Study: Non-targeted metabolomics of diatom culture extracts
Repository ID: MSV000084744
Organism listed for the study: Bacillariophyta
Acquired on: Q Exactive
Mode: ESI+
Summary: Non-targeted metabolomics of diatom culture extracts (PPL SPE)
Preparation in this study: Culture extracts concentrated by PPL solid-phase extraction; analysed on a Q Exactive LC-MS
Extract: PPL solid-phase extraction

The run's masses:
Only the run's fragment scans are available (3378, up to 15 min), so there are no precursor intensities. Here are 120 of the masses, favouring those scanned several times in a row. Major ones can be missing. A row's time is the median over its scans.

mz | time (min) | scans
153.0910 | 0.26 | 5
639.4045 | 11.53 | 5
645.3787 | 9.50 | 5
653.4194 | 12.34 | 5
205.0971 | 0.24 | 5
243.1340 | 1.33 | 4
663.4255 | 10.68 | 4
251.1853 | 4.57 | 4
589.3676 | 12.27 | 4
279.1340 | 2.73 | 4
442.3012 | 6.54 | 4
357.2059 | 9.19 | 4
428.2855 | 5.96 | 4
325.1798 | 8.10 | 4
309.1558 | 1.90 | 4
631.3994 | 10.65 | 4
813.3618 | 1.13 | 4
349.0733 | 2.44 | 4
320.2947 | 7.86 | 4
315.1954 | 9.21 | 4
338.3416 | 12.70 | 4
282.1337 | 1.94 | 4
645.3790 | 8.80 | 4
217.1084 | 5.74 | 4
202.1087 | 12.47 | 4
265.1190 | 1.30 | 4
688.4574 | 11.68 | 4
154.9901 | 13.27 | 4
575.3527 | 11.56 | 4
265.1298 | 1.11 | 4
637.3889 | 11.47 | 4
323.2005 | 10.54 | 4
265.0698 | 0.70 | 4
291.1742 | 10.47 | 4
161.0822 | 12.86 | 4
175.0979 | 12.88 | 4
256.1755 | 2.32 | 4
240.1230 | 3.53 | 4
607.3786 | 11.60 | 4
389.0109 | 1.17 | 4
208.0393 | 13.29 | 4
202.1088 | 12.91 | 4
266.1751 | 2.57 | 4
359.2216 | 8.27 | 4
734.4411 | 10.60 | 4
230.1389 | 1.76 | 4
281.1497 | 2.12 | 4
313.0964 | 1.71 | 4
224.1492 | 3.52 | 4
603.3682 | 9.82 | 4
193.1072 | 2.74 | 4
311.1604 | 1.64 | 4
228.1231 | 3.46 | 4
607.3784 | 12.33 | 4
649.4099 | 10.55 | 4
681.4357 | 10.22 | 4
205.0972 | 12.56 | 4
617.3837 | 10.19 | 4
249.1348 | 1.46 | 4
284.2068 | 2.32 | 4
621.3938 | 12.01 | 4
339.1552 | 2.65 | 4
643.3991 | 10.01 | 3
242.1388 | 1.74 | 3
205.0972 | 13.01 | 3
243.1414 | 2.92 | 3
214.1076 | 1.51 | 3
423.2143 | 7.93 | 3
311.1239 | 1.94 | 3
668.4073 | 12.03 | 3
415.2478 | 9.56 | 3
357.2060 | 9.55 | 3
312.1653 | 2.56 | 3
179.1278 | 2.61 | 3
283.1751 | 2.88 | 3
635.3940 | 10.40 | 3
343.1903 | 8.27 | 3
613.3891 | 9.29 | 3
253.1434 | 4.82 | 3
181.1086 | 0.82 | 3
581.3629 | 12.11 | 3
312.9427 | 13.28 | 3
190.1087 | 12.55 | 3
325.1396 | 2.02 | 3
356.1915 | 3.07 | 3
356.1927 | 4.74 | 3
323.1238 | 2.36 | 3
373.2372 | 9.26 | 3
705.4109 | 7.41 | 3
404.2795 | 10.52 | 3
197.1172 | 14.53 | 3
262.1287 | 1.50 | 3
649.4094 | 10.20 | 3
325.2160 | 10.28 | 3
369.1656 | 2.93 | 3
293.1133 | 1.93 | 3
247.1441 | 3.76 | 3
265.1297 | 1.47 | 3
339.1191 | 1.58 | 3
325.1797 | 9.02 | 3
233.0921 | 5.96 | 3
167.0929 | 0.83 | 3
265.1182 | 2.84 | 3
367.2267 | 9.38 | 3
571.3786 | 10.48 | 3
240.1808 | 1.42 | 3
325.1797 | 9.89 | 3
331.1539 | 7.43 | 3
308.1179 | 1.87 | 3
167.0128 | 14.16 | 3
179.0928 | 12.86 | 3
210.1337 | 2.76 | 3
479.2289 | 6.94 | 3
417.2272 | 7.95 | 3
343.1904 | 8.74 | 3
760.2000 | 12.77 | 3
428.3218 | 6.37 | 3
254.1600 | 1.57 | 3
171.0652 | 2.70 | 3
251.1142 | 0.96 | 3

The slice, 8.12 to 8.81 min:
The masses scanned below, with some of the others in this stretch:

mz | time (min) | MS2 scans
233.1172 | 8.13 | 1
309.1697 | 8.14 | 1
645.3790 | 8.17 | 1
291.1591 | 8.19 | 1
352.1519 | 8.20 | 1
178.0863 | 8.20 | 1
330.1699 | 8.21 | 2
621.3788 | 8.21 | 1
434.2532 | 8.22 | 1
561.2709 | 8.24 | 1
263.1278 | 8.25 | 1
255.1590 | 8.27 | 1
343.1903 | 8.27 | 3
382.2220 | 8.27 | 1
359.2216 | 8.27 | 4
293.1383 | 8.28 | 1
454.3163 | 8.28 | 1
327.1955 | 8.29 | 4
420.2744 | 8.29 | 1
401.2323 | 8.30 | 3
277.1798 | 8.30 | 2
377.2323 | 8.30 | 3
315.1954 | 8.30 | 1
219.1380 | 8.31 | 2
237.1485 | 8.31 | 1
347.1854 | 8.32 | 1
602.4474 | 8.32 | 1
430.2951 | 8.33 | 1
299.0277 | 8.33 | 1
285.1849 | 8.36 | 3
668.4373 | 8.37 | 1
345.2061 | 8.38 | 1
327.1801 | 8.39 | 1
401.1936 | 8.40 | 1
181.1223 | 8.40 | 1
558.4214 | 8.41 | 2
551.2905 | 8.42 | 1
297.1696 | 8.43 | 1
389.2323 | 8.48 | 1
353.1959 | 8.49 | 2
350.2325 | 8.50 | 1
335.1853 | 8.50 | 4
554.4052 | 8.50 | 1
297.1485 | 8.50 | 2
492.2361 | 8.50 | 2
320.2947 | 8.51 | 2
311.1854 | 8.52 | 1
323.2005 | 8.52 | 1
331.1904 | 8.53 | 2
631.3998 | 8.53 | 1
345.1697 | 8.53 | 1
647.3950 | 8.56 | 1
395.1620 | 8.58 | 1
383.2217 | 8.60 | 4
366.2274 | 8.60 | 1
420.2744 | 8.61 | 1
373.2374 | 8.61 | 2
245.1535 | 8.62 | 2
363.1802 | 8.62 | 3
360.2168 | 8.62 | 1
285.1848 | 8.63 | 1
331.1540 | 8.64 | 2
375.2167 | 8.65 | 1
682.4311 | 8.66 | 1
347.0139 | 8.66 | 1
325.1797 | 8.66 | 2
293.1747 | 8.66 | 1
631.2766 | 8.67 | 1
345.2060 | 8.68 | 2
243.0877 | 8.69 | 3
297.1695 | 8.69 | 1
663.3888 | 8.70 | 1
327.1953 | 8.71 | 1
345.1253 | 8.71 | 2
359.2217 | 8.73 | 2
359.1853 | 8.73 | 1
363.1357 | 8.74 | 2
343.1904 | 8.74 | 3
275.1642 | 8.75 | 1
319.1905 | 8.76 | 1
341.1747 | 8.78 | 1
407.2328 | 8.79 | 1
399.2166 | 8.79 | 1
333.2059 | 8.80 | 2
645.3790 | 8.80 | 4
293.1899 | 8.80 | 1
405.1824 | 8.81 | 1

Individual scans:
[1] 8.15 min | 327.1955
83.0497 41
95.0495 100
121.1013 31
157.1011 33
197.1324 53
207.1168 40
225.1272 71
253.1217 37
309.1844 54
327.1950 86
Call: Ion formula C21H27O3+; adduct and structure open.
Peak assignments: 83.0497: C5H7O+; 95.0495: C6H7O+; 157.1011: C12H13+; 197.1324: C15H17+; 207.1168: C16H15+; 225.1272: C16H17O+; 253.1217: C17H17O2+; 309.1844: C21H25O2+; 327.1950: precursor

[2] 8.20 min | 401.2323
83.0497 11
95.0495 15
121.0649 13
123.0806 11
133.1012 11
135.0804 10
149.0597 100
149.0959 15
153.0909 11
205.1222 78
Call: Ion formula C24H33O5+; adduct and structure open.
Peak assignments: 83.0497: C5H7O+; 95.0495: C6H7O+; 121.0649: C8H9O+; 149.0597: C9H9O2+; 153.0909: C9H13O2+; 205.1222: C13H17O2+

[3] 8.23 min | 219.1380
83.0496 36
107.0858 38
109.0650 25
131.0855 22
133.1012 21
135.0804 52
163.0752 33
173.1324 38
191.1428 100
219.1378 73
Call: Ion formula C14H19O2+; adduct and structure open.
Peak assignments: 83.0496: C5H7O+; 107.0858: C8H11+; 109.0650: C7H9O+; 131.0855: C10H11+; 163.0752: C10H11O2+; 173.1324: C13H17+; 191.1428: C13H19O+; 219.1378: precursor

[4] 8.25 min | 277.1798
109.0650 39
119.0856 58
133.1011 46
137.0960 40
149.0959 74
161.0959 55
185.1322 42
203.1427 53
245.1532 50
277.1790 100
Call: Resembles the [M+H-H2O]+ spectrum of Walleminone (C=C1CC(O)C(O)C(C)C(=O)CC2C1CC2(C)C, m/z 235.1693); the precursor differs by +C2H2O. That gives C17H25O3+. The scaffold is a hypothesis.
Peak assignments: 109.0650: C7H9O+; 119.0856: C9H11+; 137.0960: C9H13O+; 161.0959: C11H13O+; 203.1427: C14H19O+; 277.1790: precursor

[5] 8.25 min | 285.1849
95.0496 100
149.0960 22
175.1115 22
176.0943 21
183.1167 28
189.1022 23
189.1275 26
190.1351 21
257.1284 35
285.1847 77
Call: Ion formula C19H25O2+; adduct and structure open.
Peak assignments: 95.0496: C6H7O+; 175.1115: C12H15O+; 183.1167: C14H15+; 189.1275: C13H17O+; 190.1351: C13H18O+•; 285.1847: precursor

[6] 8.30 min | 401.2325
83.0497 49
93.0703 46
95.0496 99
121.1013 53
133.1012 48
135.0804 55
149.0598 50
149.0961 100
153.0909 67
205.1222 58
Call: Ion formula C24H33O5+; adduct and structure open.
Peak assignments: 83.0497: C5H7O+; 93.0703: C7H9+; 95.0496: C6H7O+; 149.0598: C9H9O2+; 153.0909: C9H13O2+; 205.1222: C13H17O2+

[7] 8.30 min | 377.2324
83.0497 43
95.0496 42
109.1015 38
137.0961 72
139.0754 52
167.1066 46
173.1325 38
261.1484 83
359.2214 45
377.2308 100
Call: Ion formula C22H33O5+; adduct and structure open.
Peak assignments: 83.0497: C5H7O+; 95.0496: C6H7O+; 109.1015: C8H13+; 137.0961: C9H13O+; 139.0754: C8H11O2+; 167.1066: C10H15O2+; 173.1325: C13H17+; 261.1484: C16H21O3+; 359.2214: C22H31O4+; 377.2308: precursor

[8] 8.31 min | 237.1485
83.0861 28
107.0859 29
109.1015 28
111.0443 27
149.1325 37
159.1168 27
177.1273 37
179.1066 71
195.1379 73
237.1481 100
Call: Ion formula C14H21O3+; adduct and structure open.
Peak assignments: 83.0861: C6H11+; 107.0859: C8H11+; 109.1015: C8H13+; 111.0443: C6H7O2+; 149.1325: C11H17+; 159.1168: C12H15+; 177.1273: C12H17O+; 179.1066: C11H15O2+; 195.1379: C12H19O2+; 237.1481: precursor

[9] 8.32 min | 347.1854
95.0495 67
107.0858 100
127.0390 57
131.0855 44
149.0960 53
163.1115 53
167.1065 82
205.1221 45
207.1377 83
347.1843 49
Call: Ion formula C20H27O5+; adduct and structure open.
Peak assignments: 95.0495: C6H7O+; 107.0858: C8H11+; 127.0390: C6H7O3+; 131.0855: C10H11+; 163.1115: C11H15O+; 167.1065: C10H15O2+; 205.1221: C13H17O2+; 207.1377: C13H19O2+; 347.1843: precursor

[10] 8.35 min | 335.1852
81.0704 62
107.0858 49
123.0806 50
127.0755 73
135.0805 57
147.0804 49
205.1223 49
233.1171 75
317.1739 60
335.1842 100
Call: Ion formula C19H27O5+; adduct and structure open.
Peak assignments: 81.0704: C6H9+; 107.0858: C8H11+; 127.0755: C7H11O2+; 147.0804: C10H11O+; 205.1223: C13H17O2+; 233.1171: C14H17O3+; 335.1842: precursor

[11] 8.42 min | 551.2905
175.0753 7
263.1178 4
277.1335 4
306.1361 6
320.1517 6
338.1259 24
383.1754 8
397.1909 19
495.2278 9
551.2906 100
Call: Mass differences fit C4H8 to 495.2278. Ranked ion formulas (unconfirmed): C35H39N2O4+ 0.69. If right, neutral C35H38N2O4, [M+H]+. Under C35H39N2O4+: assigned ions: 495.2278 C31H31N2O4+, 397.1909 C26H25N2O2+, 383.1754 C25H23N2O2+, 277.1335 C18H17N2O+, 263.1178 C17H15N2O+, 175.0753 C11H11O2+.

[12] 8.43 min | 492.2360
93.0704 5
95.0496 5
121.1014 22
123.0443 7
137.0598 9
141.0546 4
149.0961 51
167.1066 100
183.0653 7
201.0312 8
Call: Small ions: 137.0598 C8H9O2+, 123.0443 C7H7O2+, 93.0704 C7H9+. Ranked ion formulas (unconfirmed): C22H39NO9P+ 0.37.

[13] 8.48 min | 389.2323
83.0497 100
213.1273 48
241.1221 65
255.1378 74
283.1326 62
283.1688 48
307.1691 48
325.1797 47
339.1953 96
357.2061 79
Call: Likely formula C23H32O5 ([M+H]+, ion C23H33O5+).
Peak assignments: 83.0497: C5H7O+; 213.1273: C15H17O+; 241.1221: C16H17O2+; 255.1378: C17H19O2+; 283.1688: C19H23O2+; 307.1691: C21H23O2+; 325.1797: C21H25O3+; 339.1953: C22H27O3+; 357.2061: C22H29O4+

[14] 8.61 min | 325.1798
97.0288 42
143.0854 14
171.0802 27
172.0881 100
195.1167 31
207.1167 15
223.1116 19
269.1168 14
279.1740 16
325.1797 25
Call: Ion formula C21H25O3+; adduct and structure open.
Peak assignments: 97.0288: C5H5O2+; 143.0854: C11H11+; 171.0802: C12H11O+; 172.0881: C12H12O+•; 195.1167: C15H15+; 207.1167: C16H15+; 223.1116: C16H15O+; 269.1168: C17H17O3+; 279.1740: C20H23O+; 325.1797: precursor

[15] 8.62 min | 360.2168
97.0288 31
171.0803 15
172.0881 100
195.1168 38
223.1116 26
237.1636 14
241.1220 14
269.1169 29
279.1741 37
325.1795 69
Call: Likely formula C21H26O4 ([M+NH4]+, ion C21H30NO4+).
Peak assignments: 97.0288: C5H5O2+; 171.0803: C12H11O+; 172.0881: C12H12O+•; 195.1168: C15H15+; 237.1636: C18H21+; 241.1220: C16H17O2+; 279.1741: C20H23O+; 325.1795: C21H25O3+

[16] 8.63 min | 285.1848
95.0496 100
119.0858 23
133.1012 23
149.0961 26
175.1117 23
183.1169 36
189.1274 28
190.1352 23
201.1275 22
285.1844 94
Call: Ion formula C19H25O2+; adduct and structure open.
Peak assignments: 95.0496: C6H7O+; 119.0858: C9H11+; 175.1117: C12H15O+; 183.1169: C14H15+; 189.1274: C13H17O+; 190.1352: C13H18O+•; 201.1275: C14H17O+; 285.1844: precursor

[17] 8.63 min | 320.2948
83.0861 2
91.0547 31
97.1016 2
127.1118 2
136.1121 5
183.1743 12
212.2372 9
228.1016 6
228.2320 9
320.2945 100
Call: Ion formula C21H38NO+; adduct and structure open. Class: Benzene and substituted derivatives.
Peak assignments: 83.0861: C6H11+; 91.0547: C7H7+; 97.1016: C7H13+; 127.1118: C8H15O+; 136.1121: C9H14N+; 183.1743: C12H23O+; 212.2372: C14H30N+; 228.2320: C14H30NO+; 320.2945: precursor

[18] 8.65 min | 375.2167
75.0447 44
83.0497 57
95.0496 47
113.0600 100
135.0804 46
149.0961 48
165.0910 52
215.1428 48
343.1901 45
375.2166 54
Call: Ion formula C22H31O5+; adduct and structure open.
Peak assignments: 75.0447: C3H7O2+; 83.0497: C5H7O+; 95.0496: C6H7O+; 113.0600: C6H9O2+; 165.0910: C10H13O2+; 215.1428: C15H19O+; 343.1901: C21H27O4+; 375.2166: precursor

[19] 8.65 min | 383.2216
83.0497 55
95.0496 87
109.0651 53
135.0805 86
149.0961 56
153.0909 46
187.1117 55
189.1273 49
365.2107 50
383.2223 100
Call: Ion formula C24H31O4+; adduct and structure open.
Peak assignments: 83.0497: C5H7O+; 95.0496: C6H7O+; 109.0651: C7H9O+; 153.0909: C9H13O2+; 187.1117: C13H15O+; 189.1273: C13H17O+; 365.2107: C24H29O3+; 383.2223: precursor

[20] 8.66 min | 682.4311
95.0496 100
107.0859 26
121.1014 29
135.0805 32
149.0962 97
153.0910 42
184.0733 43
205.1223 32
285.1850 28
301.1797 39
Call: Ranked ion formulas (unconfirmed): C40H60NO8+ 0.71. If right, neutral C40H59NO8, [M+H]+. Under C40H60NO8+: peaks explained: 301.1797 C19H25O3+, 285.1850 C19H25O2+, 205.1223 C13H17O2+, 153.0910 C9H13O2+, 107.0859 C8H11+, 95.0496 C6H7O+.

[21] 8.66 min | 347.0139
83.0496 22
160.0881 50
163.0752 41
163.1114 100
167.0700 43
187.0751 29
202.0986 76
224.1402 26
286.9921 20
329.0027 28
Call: Mass differences fit H2O to 329.0027, C2H4O2 to 286.9921. Small ions: 83.0496 C5H7O+.

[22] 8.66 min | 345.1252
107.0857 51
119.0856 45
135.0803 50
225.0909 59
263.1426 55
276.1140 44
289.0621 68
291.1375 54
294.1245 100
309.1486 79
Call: Mass differences fit HCl to 309.1486, C4H8 to 289.0621. Small ions: 119.0856 C9H11+, 107.0857 C8H11+. Ranked ion formulas (unconfirmed): C20H22ClO3+ 0.29.

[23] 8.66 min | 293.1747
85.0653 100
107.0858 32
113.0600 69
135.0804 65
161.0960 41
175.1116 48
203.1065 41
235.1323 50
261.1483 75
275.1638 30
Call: Ion formula C17H25O4+; adduct and structure open.
Peak assignments: 85.0653: C5H9O+; 107.0858: C8H11+; 113.0600: C6H9O2+; 161.0960: C11H13O+; 175.1116: C12H15O+; 203.1065: C13H15O2+; 235.1323: C14H19O3+; 261.1483: C16H21O3+; 275.1638: C17H23O3+

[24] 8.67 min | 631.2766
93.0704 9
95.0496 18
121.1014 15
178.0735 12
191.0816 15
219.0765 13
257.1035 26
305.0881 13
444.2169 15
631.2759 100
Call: Small ions: 95.0496 C6H7O+, 93.0704 C7H9+.

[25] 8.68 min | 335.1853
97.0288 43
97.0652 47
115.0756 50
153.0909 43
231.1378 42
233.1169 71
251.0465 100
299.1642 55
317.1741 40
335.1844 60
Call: Ion formula C19H27O5+; adduct and structure open.
Peak assignments: 97.0288: C5H5O2+; 97.0652: C6H9O+; 115.0756: C6H11O2+; 153.0909: C9H13O2+; 231.1378: C15H19O2+; 233.1169: C14H17O3+; 299.1642: C19H23O3+; 317.1741: C19H25O4+; 335.1844: precursor

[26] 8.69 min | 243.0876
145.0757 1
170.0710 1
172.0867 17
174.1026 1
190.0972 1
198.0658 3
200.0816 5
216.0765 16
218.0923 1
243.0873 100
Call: C12H10N4O2, seen as [M+H]+. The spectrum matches lumichrome, c1c(C)c(C)cc2nc3c(O)nc(O)nc3nc12 (MSI level 2).
Peak assignments: 172.0867: C10H10N3+; 198.0658: C11H8N3O+; 200.0816: C11H10N3O+; 216.0765: C11H10N3O2+; 243.0873: precursor

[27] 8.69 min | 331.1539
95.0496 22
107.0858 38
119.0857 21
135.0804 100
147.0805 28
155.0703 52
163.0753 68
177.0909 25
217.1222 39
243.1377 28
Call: Ion formula C19H23O5+; adduct and structure open.
Peak assignments: 95.0496: C6H7O+; 107.0858: C8H11+; 119.0857: C9H11+; 147.0805: C10H11O+; 155.0703: C8H11O3+; 163.0753: C10H11O2+; 177.0909: C11H13O2+; 217.1222: C14H17O2+; 243.1377: C16H19O2+

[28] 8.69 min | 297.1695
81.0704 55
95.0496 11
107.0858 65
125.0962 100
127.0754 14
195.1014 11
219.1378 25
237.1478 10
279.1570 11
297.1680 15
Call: Ion formula C16H25O5+; adduct and structure open.
Peak assignments: 81.0704: C6H9+; 95.0496: C6H7O+; 107.0858: C8H11+; 125.0962: C8H13O+; 127.0754: C7H11O2+; 195.1014: C11H15O3+; 219.1378: C14H19O2+; 237.1478: C14H21O3+; 297.1680: precursor

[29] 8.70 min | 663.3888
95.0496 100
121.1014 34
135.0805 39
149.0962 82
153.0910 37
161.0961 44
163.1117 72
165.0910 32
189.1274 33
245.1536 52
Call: Ranked ion formulas (unconfirmed): C40H55O8+ 0.81. If right, neutral C40H54O8, [M+H]+. Under C40H55O8+: assigned ions: 245.1536 C16H21O2+, 189.1274 C13H17O+, 165.0910 C10H13O2+, 163.1117 C11H15O+, 161.0961 C11H13O+, 153.0910 C9H13O2+, 95.0496 C6H7O+.

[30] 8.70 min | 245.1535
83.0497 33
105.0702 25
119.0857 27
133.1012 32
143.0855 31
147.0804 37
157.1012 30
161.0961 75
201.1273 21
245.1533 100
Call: Ion formula C16H21O2+; adduct and structure open.
Peak assignments: 83.0497: C5H7O+; 105.0702: C8H9+; 119.0857: C9H11+; 143.0855: C11H11+; 147.0804: C10H11O+; 157.1012: C12H13+; 161.0961: C11H13O+; 201.1273: C14H17O+; 245.1533: precursor

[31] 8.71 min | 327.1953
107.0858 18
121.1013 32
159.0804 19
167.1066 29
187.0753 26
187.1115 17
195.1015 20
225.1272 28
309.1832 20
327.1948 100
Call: Ion formula C21H27O3+; adduct and structure open.
Peak assignments: 107.0858: C8H11+; 159.0804: C11H11O+; 167.1066: C10H15O2+; 187.0753: C12H11O2+; 187.1115: C13H15O+; 195.1015: C11H15O3+; 225.1272: C16H17O+; 327.1948: precursor

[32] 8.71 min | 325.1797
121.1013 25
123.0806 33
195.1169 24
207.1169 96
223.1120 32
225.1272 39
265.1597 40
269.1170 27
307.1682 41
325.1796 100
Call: Appears at about the same time as scan 15, and together they fit one molecule, C21H26O4, as [M+NH4]+ there and [M+H-H2O]+ here. That would make the ion C21H25O3+.
Structure candidates, most likely first: Cortisone, CC12CCC(=O)C=C1CCC1C2C(=O)CC2(C)C1CCC2(O)C(=O)CO as [M+H-2H2O]+ 13%; CC12CCC(=O)C=C1C=CC1C2CCC23C1CCC21OC(=O)CC13 as [M+H]+ 8%; Aldosterone, CC12CCC(=O)C=C1CCC1C2C(O)CC2(C=O)C(C(=O)CO)CCC12 as [M+H-2H2O]+ 4%; CC(C#CC1=C(C)C(C=CC(C)=CC(=O)O)C(C)(C)CC1=O)=CCO as [M+H-H2O]+ 4%; other 71%
Peak assignments: 195.1169: C15H15+; 207.1169: C16H15+; 223.1120: C16H15O+; 225.1272: C16H17O+; 265.1597: C19H21O+; 269.1170: C17H17O3+; 325.1796: precursor

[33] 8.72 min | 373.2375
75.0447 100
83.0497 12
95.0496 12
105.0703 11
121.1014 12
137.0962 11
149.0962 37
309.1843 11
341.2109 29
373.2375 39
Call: Ion formula C23H33O4+; adduct and structure open.
Peak assignments: 75.0447: C3H7O2+; 83.0497: C5H7O+; 95.0496: C6H7O+; 105.0703: C8H9+; 137.0962: C9H13O+; 309.1843: C21H25O2+; 341.2109: C22H29O3+; 373.2375: precursor

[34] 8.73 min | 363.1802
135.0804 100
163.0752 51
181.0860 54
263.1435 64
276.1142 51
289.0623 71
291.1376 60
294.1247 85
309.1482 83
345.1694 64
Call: Likely formula C20H26O6 ([M+H]+, ion C20H27O6+).
Peak assignments: 163.0752: C10H11O2+; 181.0860: C10H13O3+; 263.1435: C19H19O+; 276.1142: C19H16O2+•; 291.1376: C20H19O2+; 294.1247: C19H18O3+•; 309.1482: C20H21O3+; 345.1694: C20H25O5+

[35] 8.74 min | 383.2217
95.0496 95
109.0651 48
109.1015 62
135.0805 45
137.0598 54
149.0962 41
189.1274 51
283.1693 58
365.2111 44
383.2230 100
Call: Ion formula C24H31O4+; adduct and structure open.
Peak assignments: 95.0496: C6H7O+; 109.0651: C7H9O+; 109.1015: C8H13+; 137.0598: C8H9O2+; 189.1274: C13H17O+; 283.1693: C19H23O2+; 365.2111: C24H29O3+; 383.2230: precursor

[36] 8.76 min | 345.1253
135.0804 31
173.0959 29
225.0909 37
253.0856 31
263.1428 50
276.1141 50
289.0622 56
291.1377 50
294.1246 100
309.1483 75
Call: Mass differences fit HCl to 309.1483, C4H8 to 289.0622. Ranked ion formulas (unconfirmed): C20H22ClO3+ 0.30.

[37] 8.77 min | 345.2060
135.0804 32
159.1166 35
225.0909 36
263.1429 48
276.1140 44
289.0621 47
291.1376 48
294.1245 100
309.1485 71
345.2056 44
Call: Likely formula C21H28O4 ([M+H]+, ion C21H29O4+).
Peak assignments: 159.1166: C12H15+; 263.1429: C19H19O+; 345.2056: precursor

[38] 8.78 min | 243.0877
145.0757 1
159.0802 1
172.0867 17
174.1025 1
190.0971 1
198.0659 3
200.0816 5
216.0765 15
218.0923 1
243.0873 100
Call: lumichrome, C12H10N4O2, [M+H]+, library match (level 2). SMILES Cc1cc2nc3nc(O)nc(O)c3nc2cc1C. Compound class: Pteridines and derivatives.
Peak assignments: 172.0867: C10H10N3+; 198.0659: C11H8N3O+; 200.0816: C11H10N3O+; 216.0765: C11H10N3O2+; 243.0873: precursor

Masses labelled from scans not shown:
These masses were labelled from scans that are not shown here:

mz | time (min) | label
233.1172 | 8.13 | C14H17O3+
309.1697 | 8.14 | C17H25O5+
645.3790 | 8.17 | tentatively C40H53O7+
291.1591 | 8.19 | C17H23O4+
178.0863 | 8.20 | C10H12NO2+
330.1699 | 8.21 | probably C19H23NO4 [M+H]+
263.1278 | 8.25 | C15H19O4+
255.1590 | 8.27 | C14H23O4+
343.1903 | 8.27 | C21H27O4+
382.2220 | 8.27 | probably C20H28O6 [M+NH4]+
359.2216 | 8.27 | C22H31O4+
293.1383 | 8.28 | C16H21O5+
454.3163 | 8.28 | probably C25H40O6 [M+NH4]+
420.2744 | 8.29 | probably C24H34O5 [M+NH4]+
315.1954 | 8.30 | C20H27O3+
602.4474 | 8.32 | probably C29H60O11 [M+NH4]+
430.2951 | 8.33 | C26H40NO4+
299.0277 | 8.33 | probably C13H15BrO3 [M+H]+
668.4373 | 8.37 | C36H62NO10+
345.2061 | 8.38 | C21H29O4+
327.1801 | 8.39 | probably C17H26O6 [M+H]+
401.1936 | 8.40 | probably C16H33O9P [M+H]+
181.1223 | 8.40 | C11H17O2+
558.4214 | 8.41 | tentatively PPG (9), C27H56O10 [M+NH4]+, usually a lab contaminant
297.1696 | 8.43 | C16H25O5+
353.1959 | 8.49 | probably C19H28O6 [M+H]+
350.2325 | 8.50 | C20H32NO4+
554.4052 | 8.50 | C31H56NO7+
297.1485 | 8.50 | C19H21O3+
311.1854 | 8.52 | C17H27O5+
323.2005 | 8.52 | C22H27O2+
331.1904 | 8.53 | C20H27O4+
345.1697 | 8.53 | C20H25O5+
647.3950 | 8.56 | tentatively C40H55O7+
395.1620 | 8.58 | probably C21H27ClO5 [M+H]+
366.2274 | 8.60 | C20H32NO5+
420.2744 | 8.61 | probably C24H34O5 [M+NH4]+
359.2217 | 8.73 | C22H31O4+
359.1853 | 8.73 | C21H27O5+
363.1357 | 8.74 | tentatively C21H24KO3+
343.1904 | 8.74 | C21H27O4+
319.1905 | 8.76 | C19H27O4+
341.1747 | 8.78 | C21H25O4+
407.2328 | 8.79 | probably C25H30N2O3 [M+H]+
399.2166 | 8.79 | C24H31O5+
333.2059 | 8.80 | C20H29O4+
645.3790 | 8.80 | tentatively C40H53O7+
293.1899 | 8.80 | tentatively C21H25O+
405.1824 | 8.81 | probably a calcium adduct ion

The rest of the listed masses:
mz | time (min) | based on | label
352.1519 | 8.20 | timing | probably [M+Na]+ of the molecule that gives 330.1699 (C19H23NO4)
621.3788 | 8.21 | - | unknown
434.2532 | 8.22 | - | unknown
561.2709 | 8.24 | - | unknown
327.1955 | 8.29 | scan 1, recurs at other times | C21H27O3+ (perhaps background, or a peak's tail)
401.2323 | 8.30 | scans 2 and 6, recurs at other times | C24H33O5+ (perhaps background, or a peak's tail)
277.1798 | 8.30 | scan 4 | C17H25O3+
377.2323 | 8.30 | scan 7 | C22H33O5+
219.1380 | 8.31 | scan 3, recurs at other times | C14H19O2+ (perhaps background, or a peak's tail)
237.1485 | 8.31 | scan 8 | C14H21O3+
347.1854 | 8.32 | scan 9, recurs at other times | C20H27O5+ (perhaps background, or a peak's tail)
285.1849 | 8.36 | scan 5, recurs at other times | C19H25O2+ (perhaps background, or a peak's tail)
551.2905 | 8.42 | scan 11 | unknown
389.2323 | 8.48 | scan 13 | probably C23H32O5 [M+H]+
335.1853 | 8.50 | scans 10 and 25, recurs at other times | C19H27O5+ (perhaps background, or a peak's tail)
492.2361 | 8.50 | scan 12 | unknown
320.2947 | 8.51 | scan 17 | C21H38NO+
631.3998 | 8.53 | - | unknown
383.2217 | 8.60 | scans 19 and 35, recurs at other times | C24H31O4+ (perhaps background, or a peak's tail)
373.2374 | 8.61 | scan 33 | C23H33O4+
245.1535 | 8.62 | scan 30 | C16H21O2+
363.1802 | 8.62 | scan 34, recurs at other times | probably C20H26O6 [M+H]+ (perhaps background, or a peak's tail)
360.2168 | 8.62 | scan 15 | probably C21H26O4 [M+NH4]+
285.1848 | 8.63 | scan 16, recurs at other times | C19H25O2+ (perhaps background, or a peak's tail)
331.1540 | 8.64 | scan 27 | C19H23O5+
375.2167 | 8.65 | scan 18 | C22H31O5+
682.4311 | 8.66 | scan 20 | unknown
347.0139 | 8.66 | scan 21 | unknown
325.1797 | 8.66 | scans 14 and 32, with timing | probably [M+H-H2O]+ of the molecule that gives 360.2168 (C21H26O4)
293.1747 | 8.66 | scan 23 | C17H25O4+
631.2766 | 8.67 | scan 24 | unknown
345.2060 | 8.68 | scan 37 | probably C21H28O4 [M+H]+
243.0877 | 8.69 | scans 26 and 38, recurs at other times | putatively lumichrome, C12H10N4O2 [M+H]+ (perhaps background, or a peak's tail)
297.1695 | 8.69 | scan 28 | C16H25O5+
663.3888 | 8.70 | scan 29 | unknown
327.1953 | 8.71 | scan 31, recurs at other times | C21H27O3+ (perhaps background, or a peak's tail)
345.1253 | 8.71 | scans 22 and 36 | unknown
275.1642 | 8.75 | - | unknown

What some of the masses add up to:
- At 8.21 min, 2 masses probably come from one molecule, C19H23NO4: 330.1699 [M+H]+ and 352.1519 [M+Na]+.
- At 8.62 min, 2 masses probably come from one molecule, C21H26O4: 360.2168 [M+NH4]+ and 325.1797 [M+H-H2O]+.